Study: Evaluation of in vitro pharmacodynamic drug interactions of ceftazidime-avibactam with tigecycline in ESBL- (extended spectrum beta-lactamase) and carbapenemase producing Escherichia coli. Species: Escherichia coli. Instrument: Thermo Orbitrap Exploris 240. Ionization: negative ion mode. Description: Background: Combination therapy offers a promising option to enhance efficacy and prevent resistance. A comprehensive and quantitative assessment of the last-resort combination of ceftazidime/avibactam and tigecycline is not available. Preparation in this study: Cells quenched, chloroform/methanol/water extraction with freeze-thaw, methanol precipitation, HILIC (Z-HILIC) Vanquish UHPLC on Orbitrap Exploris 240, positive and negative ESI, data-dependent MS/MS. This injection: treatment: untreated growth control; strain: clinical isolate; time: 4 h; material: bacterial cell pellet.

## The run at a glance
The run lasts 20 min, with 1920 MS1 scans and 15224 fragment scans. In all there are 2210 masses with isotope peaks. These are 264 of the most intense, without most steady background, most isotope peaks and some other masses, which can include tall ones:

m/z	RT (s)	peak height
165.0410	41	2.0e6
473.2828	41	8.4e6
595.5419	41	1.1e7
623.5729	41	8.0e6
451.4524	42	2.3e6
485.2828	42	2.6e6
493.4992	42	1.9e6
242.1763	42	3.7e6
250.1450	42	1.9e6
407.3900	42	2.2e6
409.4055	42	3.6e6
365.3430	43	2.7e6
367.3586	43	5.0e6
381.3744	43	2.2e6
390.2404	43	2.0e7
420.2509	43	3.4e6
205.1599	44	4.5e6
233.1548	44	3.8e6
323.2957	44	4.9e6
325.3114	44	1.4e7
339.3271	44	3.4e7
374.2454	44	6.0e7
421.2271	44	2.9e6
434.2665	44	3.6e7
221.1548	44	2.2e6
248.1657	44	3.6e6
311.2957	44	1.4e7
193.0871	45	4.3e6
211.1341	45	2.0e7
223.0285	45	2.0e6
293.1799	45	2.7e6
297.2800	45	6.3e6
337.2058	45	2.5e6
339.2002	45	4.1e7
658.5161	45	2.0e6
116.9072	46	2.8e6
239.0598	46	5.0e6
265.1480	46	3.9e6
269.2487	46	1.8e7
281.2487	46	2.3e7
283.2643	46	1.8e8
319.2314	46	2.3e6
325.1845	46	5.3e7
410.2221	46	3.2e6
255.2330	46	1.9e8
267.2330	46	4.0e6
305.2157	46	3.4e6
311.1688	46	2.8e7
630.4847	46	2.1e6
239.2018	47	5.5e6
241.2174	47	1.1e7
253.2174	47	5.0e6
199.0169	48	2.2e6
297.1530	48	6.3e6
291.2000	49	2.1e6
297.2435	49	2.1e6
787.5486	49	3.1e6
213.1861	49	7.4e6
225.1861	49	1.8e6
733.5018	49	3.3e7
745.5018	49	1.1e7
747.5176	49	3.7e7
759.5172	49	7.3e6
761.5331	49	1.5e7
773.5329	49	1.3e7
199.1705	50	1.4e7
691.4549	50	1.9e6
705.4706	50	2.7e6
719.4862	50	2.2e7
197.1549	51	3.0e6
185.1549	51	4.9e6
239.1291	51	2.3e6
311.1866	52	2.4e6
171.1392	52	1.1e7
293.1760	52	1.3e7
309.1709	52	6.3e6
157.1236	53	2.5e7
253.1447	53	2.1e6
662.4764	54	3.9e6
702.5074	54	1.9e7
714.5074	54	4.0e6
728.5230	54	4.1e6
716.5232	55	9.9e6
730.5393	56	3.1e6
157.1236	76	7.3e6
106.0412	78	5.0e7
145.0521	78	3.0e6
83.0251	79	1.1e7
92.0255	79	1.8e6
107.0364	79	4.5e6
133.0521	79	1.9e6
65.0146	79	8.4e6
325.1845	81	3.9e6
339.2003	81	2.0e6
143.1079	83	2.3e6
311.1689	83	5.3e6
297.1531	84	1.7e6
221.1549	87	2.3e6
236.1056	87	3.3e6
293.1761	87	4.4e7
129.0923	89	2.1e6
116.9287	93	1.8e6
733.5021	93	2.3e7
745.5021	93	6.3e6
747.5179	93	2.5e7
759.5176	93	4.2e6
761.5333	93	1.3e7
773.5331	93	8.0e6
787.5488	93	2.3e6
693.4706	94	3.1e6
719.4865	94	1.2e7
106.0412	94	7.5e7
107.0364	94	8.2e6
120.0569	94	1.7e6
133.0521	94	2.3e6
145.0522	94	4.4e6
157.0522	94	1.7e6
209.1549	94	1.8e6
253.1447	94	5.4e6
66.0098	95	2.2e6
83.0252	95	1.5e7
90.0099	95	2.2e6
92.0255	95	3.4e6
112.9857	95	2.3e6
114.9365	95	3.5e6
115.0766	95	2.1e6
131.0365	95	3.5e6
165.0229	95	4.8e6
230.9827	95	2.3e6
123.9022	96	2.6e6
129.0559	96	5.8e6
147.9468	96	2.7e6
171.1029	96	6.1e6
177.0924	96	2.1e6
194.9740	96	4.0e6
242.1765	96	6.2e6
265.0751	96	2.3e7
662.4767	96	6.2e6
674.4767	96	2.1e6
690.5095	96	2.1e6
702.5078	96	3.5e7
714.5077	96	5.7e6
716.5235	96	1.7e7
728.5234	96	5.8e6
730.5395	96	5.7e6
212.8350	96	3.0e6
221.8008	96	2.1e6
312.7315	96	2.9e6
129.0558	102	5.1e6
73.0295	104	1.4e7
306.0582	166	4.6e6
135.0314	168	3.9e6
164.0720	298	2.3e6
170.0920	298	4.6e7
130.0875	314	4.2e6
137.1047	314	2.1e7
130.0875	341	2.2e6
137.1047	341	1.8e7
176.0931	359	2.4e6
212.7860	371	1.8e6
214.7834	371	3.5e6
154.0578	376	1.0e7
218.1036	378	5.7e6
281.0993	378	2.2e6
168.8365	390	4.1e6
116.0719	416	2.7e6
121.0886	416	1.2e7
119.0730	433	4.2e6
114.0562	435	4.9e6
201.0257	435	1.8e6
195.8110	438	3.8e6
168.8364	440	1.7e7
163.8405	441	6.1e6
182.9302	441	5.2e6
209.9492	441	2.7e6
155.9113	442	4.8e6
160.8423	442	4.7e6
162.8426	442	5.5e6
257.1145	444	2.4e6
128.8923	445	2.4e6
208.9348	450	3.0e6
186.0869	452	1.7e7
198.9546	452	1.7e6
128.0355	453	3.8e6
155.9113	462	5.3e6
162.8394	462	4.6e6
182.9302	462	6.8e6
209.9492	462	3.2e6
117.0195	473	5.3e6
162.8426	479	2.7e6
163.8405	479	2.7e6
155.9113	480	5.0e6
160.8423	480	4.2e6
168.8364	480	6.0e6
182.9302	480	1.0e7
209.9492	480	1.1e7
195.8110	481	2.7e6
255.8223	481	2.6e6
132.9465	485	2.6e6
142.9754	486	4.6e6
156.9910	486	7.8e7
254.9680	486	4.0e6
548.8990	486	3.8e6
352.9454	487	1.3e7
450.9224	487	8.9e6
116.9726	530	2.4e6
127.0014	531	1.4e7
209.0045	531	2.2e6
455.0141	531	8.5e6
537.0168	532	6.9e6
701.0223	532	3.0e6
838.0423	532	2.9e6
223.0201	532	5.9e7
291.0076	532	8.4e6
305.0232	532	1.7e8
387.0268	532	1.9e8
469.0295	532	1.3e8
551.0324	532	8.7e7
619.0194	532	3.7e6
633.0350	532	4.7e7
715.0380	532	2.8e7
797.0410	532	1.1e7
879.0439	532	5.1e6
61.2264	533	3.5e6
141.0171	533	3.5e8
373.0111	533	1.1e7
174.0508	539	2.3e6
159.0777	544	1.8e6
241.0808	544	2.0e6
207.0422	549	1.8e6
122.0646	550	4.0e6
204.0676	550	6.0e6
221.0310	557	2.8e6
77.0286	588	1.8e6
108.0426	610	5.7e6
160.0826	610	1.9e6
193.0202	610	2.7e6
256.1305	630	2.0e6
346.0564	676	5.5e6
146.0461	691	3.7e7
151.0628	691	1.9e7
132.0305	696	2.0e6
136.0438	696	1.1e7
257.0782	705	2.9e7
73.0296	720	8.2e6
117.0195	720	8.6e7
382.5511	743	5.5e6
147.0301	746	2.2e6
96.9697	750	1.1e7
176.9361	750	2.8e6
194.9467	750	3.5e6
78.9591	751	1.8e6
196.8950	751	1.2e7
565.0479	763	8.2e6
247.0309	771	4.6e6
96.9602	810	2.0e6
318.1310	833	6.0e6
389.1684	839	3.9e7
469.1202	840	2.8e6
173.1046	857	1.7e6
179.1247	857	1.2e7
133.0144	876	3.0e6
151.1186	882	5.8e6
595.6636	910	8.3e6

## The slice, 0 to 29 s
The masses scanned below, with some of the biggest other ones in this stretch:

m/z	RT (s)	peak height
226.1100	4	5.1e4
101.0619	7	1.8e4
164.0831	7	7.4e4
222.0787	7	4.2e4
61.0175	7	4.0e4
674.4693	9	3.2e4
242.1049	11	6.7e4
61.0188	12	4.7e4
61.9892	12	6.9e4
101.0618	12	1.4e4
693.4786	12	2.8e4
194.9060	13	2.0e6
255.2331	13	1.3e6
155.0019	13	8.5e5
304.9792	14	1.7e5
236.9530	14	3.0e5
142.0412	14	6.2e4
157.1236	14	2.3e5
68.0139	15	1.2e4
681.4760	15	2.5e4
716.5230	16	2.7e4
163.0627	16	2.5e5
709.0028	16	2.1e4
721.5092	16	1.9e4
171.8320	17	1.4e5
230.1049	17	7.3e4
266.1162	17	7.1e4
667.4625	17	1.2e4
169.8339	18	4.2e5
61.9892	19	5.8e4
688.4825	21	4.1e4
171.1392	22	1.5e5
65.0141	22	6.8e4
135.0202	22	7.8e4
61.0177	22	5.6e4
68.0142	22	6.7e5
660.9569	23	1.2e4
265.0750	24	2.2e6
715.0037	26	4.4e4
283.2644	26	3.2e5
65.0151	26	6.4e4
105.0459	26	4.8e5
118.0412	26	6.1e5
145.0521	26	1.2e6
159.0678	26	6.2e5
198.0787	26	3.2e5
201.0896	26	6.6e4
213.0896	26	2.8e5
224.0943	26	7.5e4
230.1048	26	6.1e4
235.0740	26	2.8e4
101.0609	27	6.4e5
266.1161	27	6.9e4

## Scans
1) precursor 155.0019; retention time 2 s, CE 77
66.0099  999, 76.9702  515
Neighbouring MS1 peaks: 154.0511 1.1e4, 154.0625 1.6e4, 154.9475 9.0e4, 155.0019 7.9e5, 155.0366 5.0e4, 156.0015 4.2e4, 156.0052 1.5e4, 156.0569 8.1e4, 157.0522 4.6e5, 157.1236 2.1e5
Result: Best ion formula, uncertain: C3H7O5S-. A better scan would help confirm this.

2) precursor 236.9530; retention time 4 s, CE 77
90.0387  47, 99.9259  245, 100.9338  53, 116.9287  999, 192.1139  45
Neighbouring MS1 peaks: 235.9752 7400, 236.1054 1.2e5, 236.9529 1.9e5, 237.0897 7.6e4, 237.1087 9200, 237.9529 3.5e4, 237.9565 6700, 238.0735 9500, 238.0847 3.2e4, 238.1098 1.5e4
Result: Reads as inorganic or metal-containing ion. A better scan would help confirm this. Confidence 0.78.

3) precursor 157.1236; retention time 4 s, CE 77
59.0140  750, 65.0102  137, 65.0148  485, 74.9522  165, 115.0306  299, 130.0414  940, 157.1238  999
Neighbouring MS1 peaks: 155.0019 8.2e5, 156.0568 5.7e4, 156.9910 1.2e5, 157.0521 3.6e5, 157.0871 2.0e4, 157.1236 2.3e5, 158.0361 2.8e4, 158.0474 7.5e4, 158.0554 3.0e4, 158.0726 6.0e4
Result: Composition C9H17O2-; not identified further. A better scan would help confirm this. The spectrum may be mixed.

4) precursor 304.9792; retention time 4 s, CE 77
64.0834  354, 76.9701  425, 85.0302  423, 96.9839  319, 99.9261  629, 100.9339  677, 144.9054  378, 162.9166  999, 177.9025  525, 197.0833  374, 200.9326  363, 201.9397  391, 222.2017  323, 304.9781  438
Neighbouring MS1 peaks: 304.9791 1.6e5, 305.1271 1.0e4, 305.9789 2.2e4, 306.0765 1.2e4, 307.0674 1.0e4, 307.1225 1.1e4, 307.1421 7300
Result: Reads as inorganic or metal-containing ion. Confidence 0.80.

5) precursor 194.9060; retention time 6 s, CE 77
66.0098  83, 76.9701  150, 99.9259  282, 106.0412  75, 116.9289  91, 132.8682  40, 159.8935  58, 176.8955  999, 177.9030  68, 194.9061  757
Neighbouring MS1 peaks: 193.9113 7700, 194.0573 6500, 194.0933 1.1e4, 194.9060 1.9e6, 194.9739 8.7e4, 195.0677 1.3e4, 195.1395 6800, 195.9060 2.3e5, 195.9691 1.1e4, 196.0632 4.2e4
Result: Reads as inorganic or metal-containing ion. Confidence 0.80.

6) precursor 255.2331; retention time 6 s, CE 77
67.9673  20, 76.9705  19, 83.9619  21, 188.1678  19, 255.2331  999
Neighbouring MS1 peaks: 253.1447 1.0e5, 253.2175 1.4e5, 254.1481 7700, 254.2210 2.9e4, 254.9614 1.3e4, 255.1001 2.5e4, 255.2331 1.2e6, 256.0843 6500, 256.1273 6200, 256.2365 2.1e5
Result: Composition C16H31O2-; not identified further.

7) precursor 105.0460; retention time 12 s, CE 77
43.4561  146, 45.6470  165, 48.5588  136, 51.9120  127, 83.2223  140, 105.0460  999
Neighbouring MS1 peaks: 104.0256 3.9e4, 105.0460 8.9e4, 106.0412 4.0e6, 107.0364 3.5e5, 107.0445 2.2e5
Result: Composition C6H5N2-; not identified further. A better scan would help confirm this.

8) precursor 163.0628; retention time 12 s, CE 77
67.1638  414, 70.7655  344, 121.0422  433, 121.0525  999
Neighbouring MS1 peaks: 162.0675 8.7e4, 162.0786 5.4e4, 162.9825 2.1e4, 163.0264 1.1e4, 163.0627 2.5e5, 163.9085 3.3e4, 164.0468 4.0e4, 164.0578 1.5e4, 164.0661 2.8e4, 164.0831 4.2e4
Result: Composition C7H7N4O-; not identified further. A better scan would help confirm this. Much of the strong signal is not assigned to this ion.

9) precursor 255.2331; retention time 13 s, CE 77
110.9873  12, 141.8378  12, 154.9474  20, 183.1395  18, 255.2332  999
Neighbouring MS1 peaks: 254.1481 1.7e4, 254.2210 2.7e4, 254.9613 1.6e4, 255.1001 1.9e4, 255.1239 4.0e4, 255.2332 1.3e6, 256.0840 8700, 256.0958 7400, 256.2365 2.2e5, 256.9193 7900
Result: Composition C16H31O2-; not identified further.

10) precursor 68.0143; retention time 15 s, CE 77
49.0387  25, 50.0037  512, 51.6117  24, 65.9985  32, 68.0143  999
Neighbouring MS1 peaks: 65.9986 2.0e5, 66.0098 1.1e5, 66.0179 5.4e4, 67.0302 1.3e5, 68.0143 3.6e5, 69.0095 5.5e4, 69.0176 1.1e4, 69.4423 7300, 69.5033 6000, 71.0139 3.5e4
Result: C3H2NO-; most likely C3H3NO as [M-H]-. No structure assigned. Confidence 0.90.
Annotated peaks:
  50.0037 C3N- (H2O lost)
  68.0143 C3H2NO- precursor

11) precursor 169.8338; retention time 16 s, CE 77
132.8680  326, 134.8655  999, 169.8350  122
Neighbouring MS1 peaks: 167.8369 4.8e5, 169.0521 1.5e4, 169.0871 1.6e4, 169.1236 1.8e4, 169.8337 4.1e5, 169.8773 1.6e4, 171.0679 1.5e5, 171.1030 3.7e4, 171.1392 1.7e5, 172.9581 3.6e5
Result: Reads as inorganic or metal-containing ion. A better scan would help confirm this. Confidence 0.78.

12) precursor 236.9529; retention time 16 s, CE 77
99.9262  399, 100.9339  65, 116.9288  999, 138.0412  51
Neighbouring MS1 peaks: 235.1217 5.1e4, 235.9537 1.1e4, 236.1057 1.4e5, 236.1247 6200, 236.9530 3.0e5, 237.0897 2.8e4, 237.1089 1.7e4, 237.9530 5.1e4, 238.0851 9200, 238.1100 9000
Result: Reads as inorganic or metal-containing ion. A better scan would help confirm this. Confidence 0.78.

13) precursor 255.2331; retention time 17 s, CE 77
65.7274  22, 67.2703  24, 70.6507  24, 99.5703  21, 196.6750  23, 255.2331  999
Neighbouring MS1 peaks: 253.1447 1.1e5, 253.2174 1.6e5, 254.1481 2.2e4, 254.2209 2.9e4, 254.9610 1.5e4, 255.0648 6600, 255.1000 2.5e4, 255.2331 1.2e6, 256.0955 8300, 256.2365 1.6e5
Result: Composition C16H31O2-; not identified further. A better scan would help confirm this.

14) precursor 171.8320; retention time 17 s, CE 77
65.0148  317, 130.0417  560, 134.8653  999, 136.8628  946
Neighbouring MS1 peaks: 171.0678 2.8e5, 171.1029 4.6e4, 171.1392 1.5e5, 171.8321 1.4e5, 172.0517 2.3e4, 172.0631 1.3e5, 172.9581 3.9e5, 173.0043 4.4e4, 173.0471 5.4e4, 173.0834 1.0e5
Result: Reads as inorganic or metal-containing ion. A better scan would help confirm this. Confidence 0.78. The spectrum may be mixed.

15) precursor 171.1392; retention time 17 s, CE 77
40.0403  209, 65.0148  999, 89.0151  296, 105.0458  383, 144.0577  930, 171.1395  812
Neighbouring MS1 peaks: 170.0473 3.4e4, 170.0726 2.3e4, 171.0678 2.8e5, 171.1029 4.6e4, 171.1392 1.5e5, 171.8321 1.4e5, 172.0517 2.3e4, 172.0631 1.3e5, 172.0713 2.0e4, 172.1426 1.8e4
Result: C10H19O2-; most likely C10H20O2 as [M-H]-. No structure assigned. The spectrum may be mixed.

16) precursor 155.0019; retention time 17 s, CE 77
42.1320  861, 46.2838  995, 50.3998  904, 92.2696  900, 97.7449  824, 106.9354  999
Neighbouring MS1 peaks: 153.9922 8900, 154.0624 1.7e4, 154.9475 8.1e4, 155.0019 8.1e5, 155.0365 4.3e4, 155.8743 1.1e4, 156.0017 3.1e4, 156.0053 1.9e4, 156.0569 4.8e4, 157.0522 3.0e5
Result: Best ion formula, uncertain: C3H7O5S-. A better scan would help confirm this.

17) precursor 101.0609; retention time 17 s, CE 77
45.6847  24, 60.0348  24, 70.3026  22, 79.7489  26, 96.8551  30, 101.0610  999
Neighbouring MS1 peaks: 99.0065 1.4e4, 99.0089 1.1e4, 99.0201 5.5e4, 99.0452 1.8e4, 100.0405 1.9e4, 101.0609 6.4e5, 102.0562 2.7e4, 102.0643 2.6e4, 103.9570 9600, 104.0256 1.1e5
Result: Composition C5H9O2-; not identified further. A better scan would help confirm this.

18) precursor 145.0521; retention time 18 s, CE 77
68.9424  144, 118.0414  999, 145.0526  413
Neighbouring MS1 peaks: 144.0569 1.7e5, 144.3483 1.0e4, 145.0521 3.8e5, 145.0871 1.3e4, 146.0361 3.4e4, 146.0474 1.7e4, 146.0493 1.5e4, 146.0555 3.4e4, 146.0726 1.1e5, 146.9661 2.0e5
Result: C7H5N4-; most likely C7H6N4 as [M-H]-. No structure assigned. A better scan would help confirm this. Confidence 0.87.
Annotated peaks:
  118.0414 C6H4N3- (HCN lost)
  145.0526 C7H5N4- precursor

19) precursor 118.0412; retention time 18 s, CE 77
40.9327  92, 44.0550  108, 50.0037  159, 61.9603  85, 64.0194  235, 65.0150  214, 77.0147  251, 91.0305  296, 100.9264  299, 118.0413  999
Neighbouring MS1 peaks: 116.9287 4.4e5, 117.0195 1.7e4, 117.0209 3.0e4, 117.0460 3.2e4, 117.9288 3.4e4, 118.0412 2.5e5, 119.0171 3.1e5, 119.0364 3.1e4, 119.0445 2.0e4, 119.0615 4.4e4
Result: C6H4N3-; most likely C6H5N3 as [M-H]-. No structure assigned. Confidence 0.96.
Annotated peaks:
  50.0037 C3N- (C3H4N2 lost)
  64.0194 C4H2N- (C2H2N2 lost)
  65.0150 C3HN2- (C3H3N lost)
  77.0147 C4HN2- (C2H3N lost)
  91.0305 C5H3N2- (HCN lost)
  118.0413 C6H4N3- precursor
Structure candidates for C6H5N3 [M-H]-, most likely first:
  5H-pyrrolo[2,3-b]pyrazine, c1cnc2[nH]ccc2n1: 0.07
  propane-1,1,3-tricarbonitrile, N#CCCC(C#N)C#N: 0.05
  Pyrazolopyrimidine, c1cnc2ccnn2c1: 0.03
  not listed: 0.85

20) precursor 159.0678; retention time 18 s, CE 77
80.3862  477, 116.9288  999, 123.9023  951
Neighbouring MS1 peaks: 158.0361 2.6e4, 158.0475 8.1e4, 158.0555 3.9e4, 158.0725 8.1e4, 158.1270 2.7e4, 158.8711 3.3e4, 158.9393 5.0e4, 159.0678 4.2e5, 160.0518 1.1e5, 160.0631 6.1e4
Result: Composition C8H7N4-; not identified further. A better scan would help confirm this. Much of the strong signal is not assigned to this ion.

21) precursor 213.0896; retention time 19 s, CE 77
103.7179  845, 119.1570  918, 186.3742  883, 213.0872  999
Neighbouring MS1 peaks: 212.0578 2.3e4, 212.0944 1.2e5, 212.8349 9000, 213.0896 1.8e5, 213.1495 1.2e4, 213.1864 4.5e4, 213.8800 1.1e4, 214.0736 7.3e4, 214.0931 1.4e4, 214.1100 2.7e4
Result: Composition C10H9N6-; not identified further. A better scan would help confirm this.

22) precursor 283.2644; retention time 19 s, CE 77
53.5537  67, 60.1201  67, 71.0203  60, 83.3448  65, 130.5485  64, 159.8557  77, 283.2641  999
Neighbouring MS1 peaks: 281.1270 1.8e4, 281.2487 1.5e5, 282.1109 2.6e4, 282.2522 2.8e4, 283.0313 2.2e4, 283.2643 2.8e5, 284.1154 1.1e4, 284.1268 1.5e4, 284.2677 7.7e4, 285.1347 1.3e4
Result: Composition C18H35O2-; not identified further. A better scan would help confirm this.

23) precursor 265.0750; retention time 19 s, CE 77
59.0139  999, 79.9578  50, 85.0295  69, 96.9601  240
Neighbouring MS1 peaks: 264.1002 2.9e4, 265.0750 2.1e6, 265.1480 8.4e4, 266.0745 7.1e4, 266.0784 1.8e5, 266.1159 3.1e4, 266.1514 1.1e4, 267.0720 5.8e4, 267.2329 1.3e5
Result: Best ion formula, uncertain: C10H17O6S-. A better scan would help confirm this. Confidence 0.85.
Annotated peaks:
  59.0139 C2H3O2-
  85.0295 C4H5O2-
  96.9601 HO4S-

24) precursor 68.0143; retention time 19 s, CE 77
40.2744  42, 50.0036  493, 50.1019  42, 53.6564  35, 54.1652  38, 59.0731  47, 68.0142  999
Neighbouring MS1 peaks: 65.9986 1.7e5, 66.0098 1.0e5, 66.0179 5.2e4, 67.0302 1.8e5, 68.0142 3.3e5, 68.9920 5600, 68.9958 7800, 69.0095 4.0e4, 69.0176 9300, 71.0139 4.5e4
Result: C3H2NO-; most likely C3H3NO as [M-H]-. No structure assigned. A better scan would help confirm this. Confidence 0.83.
Annotated peaks:
  50.0036 C3N- (H2O lost)
  68.0142 C3H2NO- precursor

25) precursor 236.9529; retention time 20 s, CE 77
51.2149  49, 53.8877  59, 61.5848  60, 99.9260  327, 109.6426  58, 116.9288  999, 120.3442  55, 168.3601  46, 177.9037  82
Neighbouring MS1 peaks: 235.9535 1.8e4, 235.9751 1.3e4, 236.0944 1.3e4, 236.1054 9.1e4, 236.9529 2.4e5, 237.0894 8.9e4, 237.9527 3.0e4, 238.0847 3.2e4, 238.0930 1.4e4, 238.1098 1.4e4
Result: Reads as iron adduct ion (FeC5H9O5S-). Confidence 0.60.

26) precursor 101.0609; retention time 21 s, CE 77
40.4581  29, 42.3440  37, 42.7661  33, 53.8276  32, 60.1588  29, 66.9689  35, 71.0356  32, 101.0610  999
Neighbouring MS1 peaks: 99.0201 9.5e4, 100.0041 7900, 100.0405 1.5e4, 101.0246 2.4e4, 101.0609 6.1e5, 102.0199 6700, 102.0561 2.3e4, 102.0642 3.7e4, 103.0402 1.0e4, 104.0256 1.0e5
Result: Composition C5H9O2-; not identified further. A better scan would help confirm this.

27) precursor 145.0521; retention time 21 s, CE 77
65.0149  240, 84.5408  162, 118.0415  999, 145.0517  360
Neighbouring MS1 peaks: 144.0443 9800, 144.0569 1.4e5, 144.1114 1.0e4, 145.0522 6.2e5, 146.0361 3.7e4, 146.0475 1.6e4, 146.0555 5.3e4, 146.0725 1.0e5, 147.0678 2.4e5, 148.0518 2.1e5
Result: C7H5N4-; most likely C7H6N4 as [M-H]-. No structure assigned. Confidence 0.98.
Annotated peaks:
  65.0149 C3HN2- (C4H4N2 lost)
  118.0415 C6H4N3- (HCN lost)
  145.0517 C7H5N4- precursor

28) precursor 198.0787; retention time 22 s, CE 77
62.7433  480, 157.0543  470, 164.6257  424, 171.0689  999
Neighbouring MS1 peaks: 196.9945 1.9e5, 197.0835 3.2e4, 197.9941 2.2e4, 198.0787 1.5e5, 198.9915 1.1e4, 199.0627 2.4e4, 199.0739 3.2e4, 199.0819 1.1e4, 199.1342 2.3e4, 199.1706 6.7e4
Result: Composition C10H8N5-; not identified further. A better scan would help confirm this. Much of the strong signal is not assigned to this ion.

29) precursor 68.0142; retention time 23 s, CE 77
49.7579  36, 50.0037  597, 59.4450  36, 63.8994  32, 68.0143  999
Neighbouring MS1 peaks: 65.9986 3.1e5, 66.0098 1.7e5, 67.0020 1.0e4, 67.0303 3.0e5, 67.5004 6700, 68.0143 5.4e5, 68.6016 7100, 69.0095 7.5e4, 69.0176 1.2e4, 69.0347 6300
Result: C3H2NO-; most likely C3H3NO as [M-H]-. No structure assigned. Confidence 0.90.
Annotated peaks:
  50.0037 C3N- (H2O lost)
  68.0143 C3H2NO- precursor

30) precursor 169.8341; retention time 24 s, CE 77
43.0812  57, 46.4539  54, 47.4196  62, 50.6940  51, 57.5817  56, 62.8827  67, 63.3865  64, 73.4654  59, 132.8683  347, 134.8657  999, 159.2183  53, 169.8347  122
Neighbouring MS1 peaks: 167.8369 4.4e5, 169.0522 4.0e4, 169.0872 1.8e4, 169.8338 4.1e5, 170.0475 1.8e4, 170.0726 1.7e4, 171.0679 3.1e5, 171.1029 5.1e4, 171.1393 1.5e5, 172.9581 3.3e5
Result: Reads as inorganic or metal-containing ion. A better scan would help confirm this. Confidence 0.78.

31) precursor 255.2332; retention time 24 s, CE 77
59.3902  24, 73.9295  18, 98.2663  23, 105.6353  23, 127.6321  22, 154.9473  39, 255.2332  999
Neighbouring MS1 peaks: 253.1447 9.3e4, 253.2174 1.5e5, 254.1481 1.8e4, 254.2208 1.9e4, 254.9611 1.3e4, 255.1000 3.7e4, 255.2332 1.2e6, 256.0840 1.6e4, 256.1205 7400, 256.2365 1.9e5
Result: Composition C16H31O2-; not identified further. A better scan would help confirm this.

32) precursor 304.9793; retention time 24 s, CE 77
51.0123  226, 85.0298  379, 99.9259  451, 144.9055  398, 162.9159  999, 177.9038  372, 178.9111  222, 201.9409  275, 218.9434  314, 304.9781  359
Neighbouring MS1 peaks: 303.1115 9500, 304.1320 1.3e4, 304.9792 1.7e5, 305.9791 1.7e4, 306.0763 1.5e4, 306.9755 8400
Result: Reads as inorganic or metal-containing ion. Confidence 0.80.

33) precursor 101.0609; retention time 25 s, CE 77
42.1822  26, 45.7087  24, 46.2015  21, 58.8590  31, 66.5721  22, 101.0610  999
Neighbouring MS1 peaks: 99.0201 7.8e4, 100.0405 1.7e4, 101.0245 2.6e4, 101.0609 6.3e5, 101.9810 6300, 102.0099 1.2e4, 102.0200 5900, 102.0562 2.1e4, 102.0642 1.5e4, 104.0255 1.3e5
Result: Composition C5H9O2-; not identified further. A better scan would help confirm this.

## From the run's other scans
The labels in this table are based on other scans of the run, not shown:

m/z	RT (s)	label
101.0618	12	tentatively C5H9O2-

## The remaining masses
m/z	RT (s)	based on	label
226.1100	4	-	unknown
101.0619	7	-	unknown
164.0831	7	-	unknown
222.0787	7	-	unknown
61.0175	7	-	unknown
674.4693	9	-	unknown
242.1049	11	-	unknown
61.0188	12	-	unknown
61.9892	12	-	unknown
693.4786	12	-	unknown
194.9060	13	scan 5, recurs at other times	probably an inorganic or metal-containing ion (perhaps background, or a peak's tail)
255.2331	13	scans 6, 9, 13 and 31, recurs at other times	probably C16H31O2- (perhaps background, or a peak's tail)
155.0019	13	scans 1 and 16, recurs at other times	tentatively C3H7O5S- (perhaps background, or a peak's tail)
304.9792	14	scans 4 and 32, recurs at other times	probably an inorganic or metal-containing ion (perhaps background, or a peak's tail)
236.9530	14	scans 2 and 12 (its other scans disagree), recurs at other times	probably an inorganic or metal-containing ion (perhaps background, or a peak's tail)
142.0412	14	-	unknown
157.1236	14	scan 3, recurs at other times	probably C9H17O2- (the spectrum may be mixed) (perhaps background, or a peak's tail)
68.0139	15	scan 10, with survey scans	probably an isotope peak of 66.0098, and not the ion that its scan alone suggests
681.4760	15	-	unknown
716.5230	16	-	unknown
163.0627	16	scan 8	probably C7H7N4O- (the spectrum may be mixed)
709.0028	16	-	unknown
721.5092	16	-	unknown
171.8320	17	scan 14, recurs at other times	probably an inorganic or metal-containing ion (perhaps background, or a peak's tail)
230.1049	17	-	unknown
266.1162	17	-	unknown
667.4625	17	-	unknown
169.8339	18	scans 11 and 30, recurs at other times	probably an inorganic or metal-containing ion (perhaps background, or a peak's tail)
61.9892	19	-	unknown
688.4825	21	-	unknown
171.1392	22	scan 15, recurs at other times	probably C10H20O2 [M-H]- (the spectrum may be mixed) (perhaps background, or a peak's tail)
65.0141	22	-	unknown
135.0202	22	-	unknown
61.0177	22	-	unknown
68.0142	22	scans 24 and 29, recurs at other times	probably C3H3NO [M-H]- (perhaps background, or a peak's tail)
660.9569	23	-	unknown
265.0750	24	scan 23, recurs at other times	tentatively C10H17O6S- (perhaps background, or a peak's tail)
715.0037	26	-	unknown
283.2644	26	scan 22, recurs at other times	probably C18H35O2- (perhaps background, or a peak's tail)
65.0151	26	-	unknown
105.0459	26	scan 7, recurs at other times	probably C6H5N2- (perhaps background, or a peak's tail)
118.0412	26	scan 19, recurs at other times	probably C6H5N3 [M-H]- (perhaps background, or a peak's tail)
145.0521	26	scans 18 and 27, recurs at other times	probably C7H6N4 [M-H]- (perhaps background, or a peak's tail)
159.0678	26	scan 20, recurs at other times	probably C8H7N4- (the spectrum may be mixed) (perhaps background, or a peak's tail)
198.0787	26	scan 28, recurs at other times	probably C10H8N5- (the spectrum may be mixed) (perhaps background, or a peak's tail)
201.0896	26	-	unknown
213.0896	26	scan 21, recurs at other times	probably C10H9N6- (perhaps background, or a peak's tail)
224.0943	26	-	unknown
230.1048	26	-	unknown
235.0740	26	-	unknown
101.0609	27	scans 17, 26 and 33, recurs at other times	probably C5H9O2- (perhaps background, or a peak's tail)
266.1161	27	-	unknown